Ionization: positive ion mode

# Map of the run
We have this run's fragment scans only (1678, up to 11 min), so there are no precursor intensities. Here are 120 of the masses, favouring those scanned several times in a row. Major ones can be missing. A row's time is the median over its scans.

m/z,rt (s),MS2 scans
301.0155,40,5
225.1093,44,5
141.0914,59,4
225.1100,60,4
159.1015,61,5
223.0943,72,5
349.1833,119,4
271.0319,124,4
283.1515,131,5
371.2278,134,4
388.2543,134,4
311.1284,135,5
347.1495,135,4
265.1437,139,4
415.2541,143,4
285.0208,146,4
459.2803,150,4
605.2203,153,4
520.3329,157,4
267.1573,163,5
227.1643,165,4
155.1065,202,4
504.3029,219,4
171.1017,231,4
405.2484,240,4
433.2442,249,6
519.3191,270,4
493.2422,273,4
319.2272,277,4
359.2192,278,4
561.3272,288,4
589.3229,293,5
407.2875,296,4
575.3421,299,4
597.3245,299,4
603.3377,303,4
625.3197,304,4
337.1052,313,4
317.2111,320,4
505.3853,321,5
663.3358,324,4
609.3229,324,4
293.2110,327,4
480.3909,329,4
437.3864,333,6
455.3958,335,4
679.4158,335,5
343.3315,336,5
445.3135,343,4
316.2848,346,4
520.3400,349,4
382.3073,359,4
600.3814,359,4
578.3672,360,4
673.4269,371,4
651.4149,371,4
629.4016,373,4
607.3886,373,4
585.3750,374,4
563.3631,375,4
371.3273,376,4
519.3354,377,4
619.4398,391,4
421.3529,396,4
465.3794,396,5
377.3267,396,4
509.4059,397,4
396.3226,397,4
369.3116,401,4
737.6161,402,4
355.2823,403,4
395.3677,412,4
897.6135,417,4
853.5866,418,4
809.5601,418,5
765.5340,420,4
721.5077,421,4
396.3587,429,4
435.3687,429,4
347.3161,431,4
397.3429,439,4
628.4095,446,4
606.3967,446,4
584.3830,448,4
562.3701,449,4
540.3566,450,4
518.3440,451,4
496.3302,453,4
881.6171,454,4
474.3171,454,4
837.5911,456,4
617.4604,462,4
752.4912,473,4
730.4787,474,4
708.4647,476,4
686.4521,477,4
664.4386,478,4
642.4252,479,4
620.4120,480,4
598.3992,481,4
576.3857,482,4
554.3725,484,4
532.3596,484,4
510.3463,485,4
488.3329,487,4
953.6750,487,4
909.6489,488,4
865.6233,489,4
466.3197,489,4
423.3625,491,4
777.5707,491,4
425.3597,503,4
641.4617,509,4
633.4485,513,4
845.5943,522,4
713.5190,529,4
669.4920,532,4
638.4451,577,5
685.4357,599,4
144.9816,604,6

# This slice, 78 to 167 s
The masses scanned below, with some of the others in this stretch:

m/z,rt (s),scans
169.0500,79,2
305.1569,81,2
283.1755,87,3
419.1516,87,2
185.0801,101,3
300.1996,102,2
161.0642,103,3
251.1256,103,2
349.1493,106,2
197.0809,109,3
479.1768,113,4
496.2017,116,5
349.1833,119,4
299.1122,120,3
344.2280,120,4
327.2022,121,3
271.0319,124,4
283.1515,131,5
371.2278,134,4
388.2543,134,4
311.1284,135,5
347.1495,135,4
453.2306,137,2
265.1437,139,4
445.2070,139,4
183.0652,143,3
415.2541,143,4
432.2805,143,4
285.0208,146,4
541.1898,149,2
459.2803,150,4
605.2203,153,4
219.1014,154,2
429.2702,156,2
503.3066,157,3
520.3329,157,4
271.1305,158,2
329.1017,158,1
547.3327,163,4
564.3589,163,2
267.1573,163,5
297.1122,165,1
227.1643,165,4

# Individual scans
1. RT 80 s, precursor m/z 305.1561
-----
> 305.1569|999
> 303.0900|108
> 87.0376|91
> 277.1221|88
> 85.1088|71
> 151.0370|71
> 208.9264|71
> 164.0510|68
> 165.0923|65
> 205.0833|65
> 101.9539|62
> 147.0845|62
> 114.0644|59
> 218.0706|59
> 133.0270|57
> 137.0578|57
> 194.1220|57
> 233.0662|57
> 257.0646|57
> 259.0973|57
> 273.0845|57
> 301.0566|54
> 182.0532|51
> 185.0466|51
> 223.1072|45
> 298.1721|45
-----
Tentative composition C12H26NaO7+. Another ion of the same compound would help confirm this.

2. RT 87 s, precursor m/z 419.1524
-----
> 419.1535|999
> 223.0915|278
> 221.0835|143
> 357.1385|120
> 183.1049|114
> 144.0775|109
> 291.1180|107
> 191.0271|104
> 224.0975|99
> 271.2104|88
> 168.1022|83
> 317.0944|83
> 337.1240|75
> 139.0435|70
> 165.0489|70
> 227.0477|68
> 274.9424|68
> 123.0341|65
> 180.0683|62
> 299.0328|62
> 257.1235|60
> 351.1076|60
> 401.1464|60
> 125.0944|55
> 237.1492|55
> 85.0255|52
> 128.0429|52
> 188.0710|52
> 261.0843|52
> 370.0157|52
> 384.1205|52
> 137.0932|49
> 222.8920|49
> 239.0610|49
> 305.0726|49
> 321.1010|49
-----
Small ions: 168.1022 C9H14NO2+.

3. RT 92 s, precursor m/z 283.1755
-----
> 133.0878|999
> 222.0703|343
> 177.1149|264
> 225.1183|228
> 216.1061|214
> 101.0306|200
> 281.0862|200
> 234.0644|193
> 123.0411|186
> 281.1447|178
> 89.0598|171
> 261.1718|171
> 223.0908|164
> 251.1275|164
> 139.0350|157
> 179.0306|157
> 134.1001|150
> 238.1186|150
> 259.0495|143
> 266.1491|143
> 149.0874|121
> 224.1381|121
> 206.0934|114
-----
Tentative composition C12H27O7+.

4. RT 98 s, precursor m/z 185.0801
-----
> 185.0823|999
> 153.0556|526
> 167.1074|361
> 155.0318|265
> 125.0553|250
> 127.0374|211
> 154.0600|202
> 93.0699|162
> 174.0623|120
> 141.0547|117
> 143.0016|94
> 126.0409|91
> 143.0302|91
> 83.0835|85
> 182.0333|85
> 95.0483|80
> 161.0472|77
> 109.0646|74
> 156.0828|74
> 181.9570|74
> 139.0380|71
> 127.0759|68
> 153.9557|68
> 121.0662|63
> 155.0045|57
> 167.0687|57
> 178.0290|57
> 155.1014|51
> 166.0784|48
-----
Losses from the precursor: H2O to 167.0687, C2H6O to 139.0380. Small ions: 141.0547 C7H9O3+, 127.0759 C7H11O2+, 109.0646 C7H9O+, 93.0699 C7H9+.

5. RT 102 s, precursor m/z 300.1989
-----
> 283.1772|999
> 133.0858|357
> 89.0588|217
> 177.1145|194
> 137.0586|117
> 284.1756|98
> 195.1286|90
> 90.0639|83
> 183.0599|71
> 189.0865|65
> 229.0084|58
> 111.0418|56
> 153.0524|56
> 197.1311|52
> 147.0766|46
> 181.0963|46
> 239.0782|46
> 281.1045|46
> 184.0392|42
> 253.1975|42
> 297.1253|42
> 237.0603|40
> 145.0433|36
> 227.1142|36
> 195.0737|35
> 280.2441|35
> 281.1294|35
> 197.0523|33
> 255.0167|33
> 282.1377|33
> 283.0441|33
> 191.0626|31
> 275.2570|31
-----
Tentative composition C16H30NO2S+. A better scan would help confirm this. Some main peaks are unassigned, so the spectrum may be mixed.

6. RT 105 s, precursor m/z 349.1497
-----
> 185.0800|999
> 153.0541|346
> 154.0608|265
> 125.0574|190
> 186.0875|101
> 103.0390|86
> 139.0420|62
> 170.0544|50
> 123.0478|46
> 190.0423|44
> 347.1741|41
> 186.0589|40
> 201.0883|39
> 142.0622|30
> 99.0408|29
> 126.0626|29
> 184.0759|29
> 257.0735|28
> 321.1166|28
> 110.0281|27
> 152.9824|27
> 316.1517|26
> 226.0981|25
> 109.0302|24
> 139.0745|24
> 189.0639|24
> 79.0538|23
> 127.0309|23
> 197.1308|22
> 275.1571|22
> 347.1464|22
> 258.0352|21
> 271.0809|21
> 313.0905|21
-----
Small ions: 154.0608 C6H8N3O2+, 103.0390 C4H7O3+.

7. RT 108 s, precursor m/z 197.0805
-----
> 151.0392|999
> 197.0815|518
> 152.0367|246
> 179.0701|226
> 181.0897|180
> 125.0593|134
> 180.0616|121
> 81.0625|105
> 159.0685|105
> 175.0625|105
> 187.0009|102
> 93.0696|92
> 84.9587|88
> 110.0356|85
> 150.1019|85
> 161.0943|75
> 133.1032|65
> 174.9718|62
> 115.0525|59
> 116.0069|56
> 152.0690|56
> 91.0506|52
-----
Ion C10H13O4+, likely [M+H]+ of C10H12O4; structure open.
Fragment ions: 197.0815 C10H13O4+ (precursor); 179.0701 C10H11O3+ (loss of H2O); 151.0392 C8H7O3+ (loss of C2H6O); 125.0593 C7H9O2+ (loss of C3H4O2); 93.0696 C7H9+
Chance of each structure for C10H12O4 [M+H]+: 7-(1-hydroxypropan-2-yl)-1,3-benzodioxol-5-ol, CC(CO)c1cc(O)cc2c1OCO2: 5%; 6-(3-hydroxypropyl)-1,3-benzodioxol-5-ol, OCCCc1cc2c(cc1O)OCO2: 5%; 6-(3-hydroxypropyl)-1,3-benzodioxol-4-ol, OCCCc1cc(O)c2c(c1)OCO2: 4%; other: 86%

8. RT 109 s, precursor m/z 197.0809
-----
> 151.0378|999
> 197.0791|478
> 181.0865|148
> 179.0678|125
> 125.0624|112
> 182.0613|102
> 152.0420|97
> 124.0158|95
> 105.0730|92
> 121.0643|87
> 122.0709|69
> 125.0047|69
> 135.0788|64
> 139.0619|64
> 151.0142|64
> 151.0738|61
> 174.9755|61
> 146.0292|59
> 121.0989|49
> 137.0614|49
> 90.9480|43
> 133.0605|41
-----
Ion C10H13O4+, likely [M+H]+ of C10H12O4; structure open. A better scan would help confirm this.
Fragment ions: 197.0791 C10H13O4+ (precursor); 151.0378 C8H7O3+ (loss of C2H6O); 121.0643 C8H9O+ (loss of C2H4O3)

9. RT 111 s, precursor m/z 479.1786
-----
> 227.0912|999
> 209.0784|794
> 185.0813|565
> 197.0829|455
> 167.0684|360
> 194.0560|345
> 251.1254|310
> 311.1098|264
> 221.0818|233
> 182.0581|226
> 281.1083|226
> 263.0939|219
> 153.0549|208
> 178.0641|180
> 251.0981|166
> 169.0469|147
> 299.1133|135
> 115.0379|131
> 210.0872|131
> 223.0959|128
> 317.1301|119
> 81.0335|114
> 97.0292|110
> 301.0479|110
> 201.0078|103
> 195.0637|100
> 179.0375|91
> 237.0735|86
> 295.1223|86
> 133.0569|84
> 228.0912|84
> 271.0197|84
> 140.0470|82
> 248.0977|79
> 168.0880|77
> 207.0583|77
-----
Losses from the precursor: C6H12O6 to 299.1133. Small ions: 153.0549 C8H9O3+, 81.0335 C5H5O+.

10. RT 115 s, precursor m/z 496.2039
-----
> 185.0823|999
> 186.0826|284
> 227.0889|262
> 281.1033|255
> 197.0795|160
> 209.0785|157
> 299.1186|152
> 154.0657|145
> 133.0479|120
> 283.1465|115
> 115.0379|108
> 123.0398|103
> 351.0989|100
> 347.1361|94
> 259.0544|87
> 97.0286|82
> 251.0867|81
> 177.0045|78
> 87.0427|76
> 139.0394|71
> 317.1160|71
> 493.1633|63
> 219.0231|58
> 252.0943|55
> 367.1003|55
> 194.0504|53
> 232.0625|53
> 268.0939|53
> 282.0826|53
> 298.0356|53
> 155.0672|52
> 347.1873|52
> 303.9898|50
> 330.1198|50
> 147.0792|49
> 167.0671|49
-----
Tentative composition C20H34NO13+.

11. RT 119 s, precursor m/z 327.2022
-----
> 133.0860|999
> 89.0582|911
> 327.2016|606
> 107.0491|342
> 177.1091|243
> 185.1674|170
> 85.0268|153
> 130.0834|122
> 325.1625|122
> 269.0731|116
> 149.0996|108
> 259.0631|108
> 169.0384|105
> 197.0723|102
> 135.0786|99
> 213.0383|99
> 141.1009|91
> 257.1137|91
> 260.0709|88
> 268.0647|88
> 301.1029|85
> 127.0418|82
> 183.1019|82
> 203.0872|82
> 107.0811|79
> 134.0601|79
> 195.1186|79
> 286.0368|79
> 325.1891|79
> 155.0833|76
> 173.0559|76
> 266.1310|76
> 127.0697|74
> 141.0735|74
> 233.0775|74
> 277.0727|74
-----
Tentatively heptaethylene glycol, OCCOCCOCCOCCOCCOCCOCCO (C14H30O8, [M+H]+).

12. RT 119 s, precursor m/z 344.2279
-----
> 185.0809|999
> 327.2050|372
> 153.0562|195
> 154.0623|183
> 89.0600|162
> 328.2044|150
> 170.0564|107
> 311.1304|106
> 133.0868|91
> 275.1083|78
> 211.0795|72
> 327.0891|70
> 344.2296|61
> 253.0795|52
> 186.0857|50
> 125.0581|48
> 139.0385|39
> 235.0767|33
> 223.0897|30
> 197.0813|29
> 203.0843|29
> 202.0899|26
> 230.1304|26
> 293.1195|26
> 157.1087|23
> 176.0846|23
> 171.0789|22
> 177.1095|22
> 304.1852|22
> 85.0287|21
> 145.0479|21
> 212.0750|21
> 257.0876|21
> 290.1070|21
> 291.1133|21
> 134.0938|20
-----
Appears at about the same time as scan 11, and together they fit one molecule, C14H30O8, as [M+H]+ there and [M+NH4]+ here. Tentatively heptaethylene glycol, OCCOCCOCCOCCOCCOCCOCCO (C14H30O8, [M+NH4]+). A better scan would help confirm this.
Fragment ions: 344.2296 C14H34NO8+ (precursor); 185.0809 C9H13O4+; 170.0564 C8H10O4+•; 154.0623 C8H10O3+•; 89.0600 C4H9O2+
Chance of each structure for C14H30O8 [M+NH4]+: heptaethylene glycol, OCCOCCOCCOCCOCCOCCOCCO: 54%; other: 46%

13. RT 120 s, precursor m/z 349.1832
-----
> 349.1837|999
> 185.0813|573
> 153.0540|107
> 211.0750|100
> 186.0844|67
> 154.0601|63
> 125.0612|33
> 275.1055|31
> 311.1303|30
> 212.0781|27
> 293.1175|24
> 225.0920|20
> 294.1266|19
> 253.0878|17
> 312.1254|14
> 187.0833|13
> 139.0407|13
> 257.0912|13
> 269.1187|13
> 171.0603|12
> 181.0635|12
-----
Appears at about the same time as scan 11, and the two masses fit one molecule, C14H30O8, as [M+H]+ there and [M+Na]+ here. Tentatively heptaethylene glycol, OCCOCCOCCOCCOCCOCCOCCO (C14H30O8, [M+Na]+). Another ion of the same compound would help confirm this.
Fragment ions: 349.1837 C14H30NaO8+ (precursor); 185.0813 C9H13O4+; 153.0540 C8H9O3+

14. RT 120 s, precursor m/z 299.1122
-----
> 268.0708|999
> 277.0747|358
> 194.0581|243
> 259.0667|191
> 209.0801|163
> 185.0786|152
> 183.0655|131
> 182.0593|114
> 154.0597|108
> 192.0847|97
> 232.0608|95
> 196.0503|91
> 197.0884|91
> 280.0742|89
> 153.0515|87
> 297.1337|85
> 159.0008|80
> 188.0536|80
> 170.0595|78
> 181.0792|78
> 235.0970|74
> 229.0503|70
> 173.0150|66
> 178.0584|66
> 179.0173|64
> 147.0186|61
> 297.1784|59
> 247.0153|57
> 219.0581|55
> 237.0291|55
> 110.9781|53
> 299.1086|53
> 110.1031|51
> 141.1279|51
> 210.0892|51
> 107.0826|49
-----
Tentative composition C14H19O7+. Another ion of the same compound would help confirm this. Some main peaks are unassigned, so the spectrum may be mixed.

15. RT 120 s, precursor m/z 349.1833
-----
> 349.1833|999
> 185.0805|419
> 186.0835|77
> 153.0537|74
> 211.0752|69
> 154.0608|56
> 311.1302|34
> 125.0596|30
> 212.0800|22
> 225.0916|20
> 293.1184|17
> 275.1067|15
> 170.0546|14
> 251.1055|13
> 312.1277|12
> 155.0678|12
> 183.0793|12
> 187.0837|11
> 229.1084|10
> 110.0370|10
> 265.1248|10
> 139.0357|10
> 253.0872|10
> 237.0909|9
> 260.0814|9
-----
Elutes with scan 11, and the two masses fit one molecule, C14H30O8, as [M+H]+ there and [M+Na]+ here. Tentatively heptaethylene glycol, OCCOCCOCCOCCOCCOCCOCCO (C14H30O8, [M+Na]+). Another ion of the same compound would help confirm this.
Fragment ions: 349.1833 C14H30NaO8+ (precursor); 185.0805 C9H13O4+; 153.0537 C8H9O3+; 125.0596 C7H9O2+

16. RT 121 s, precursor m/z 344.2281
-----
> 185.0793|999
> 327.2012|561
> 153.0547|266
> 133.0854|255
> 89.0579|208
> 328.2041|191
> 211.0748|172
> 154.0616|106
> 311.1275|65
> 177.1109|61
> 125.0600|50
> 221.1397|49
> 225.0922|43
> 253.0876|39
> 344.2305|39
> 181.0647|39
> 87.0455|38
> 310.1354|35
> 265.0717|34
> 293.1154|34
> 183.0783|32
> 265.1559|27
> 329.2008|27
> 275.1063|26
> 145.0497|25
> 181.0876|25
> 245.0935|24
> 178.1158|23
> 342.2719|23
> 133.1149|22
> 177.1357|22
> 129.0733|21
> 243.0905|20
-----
Elutes with scan 11, and together they fit one molecule, C14H30O8, as [M+H]+ there and [M+NH4]+ here. The ion is then C14H34NO8+.

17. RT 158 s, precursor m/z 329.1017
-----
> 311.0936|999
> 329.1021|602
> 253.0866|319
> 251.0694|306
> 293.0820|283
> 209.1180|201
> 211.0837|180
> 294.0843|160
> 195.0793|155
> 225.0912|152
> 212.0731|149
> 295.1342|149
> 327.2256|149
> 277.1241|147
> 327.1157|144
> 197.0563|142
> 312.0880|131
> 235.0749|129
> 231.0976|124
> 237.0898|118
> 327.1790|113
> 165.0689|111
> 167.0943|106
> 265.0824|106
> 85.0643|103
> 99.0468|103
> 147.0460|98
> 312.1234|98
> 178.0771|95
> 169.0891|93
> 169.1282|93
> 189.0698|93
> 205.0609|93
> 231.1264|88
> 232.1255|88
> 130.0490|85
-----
Tentative composition C18H17O6+.

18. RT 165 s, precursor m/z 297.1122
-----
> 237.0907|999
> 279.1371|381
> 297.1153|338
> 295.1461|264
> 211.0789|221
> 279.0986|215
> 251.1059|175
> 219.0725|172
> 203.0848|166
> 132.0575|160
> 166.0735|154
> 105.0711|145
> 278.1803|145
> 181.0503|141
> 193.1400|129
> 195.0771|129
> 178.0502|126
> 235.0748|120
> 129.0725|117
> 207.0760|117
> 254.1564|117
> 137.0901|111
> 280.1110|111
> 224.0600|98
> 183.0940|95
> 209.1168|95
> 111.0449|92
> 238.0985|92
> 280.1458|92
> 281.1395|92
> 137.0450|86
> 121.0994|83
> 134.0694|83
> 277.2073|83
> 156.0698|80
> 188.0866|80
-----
Ion formula C18H17O4+; adduct and structure open.

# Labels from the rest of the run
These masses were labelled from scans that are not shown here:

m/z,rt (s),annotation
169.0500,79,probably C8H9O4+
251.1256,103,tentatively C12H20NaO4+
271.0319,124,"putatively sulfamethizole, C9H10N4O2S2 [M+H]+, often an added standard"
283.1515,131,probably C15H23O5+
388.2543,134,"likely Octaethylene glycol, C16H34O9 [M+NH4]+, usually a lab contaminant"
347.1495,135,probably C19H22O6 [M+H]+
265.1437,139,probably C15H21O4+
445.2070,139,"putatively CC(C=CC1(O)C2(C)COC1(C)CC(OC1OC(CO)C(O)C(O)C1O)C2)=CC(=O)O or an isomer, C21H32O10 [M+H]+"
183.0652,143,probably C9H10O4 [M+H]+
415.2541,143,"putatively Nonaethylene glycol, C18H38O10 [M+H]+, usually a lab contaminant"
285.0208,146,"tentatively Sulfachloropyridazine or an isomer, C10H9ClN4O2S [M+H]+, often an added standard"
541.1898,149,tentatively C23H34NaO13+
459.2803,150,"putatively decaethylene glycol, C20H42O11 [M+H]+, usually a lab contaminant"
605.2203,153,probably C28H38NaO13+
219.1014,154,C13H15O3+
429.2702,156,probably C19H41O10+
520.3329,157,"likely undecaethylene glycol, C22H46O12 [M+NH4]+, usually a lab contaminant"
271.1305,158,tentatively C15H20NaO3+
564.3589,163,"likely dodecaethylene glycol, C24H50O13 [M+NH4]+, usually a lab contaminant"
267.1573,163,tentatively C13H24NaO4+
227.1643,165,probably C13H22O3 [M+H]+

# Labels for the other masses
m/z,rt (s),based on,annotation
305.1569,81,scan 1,tentatively C12H26NaO7+
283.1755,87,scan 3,tentatively C12H27O7+
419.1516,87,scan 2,unknown
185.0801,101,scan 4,unknown
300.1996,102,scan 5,tentatively C16H30NO2S+ (the spectrum may be mixed)
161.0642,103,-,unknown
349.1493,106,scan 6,unknown
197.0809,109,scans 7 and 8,probably C10H12O4 [M+H]+
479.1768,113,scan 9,unknown
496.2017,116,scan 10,tentatively C20H34NO13+
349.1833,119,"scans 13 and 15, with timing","probably [M+Na]+ of the molecule that gives 327.2022 (tentatively heptaethylene glycol), usually a lab contaminant"
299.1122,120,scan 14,tentatively C14H19O7+ (the spectrum may be mixed)
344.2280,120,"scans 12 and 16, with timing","probably [M+NH4]+ of the molecule that gives 327.2022 (tentatively heptaethylene glycol), usually a lab contaminant"
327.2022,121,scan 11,"tentatively heptaethylene glycol, C14H30O8 [M+H]+, usually a lab contaminant"
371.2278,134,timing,"probably [M+H]+ of the molecule that gives 388.2543 (likely Octaethylene glycol), usually a lab contaminant"
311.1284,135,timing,probably [M+H-2H2O]+ of the molecule that gives 347.1495 (C19H22O6)
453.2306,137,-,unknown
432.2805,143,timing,"probably [M+NH4]+ of the molecule that gives 415.2541 (putatively Nonaethylene glycol), usually a lab contaminant"
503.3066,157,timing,"probably [M+H]+ of the molecule that gives 520.3329 (likely undecaethylene glycol), usually a lab contaminant"
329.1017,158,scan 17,tentatively C18H17O6+
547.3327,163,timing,"probably [M+H]+ of the molecule that gives 564.3589 (likely dodecaethylene glycol), usually a lab contaminant"
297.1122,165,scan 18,probably C18H17O4+

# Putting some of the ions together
- At 121 s, 3 masses probably come from one molecule, tentatively heptaethylene glycol (C14H30O8), usually a lab contaminant: 327.2022 [M+H]+, 349.1833 [M+Na]+ and 344.2280 [M+NH4]+.
- At 134 s, 2 masses probably come from one molecule, likely Octaethylene glycol (C16H34O9), usually a lab contaminant: 388.2543 [M+NH4]+ and 371.2278 [M+H]+.
- At 135 s, 2 masses probably come from one molecule, C19H22O6: 347.1495 [M+H]+ and 311.1284 [M+H-2H2O]+.
- At 143 s, 2 masses probably come from one molecule, putatively Nonaethylene glycol (C18H38O10), usually a lab contaminant: 415.2541 [M+H]+ and 432.2805 [M+NH4]+.
- At 157 s, 2 masses probably come from one molecule, likely undecaethylene glycol (C22H46O12), usually a lab contaminant: 520.3329 [M+NH4]+ and 503.3066 [M+H]+.
- At 163 s, 2 masses probably come from one molecule, likely dodecaethylene glycol (C24H50O13), usually a lab contaminant: 564.3589 [M+NH4]+ and 547.3327 [M+H]+.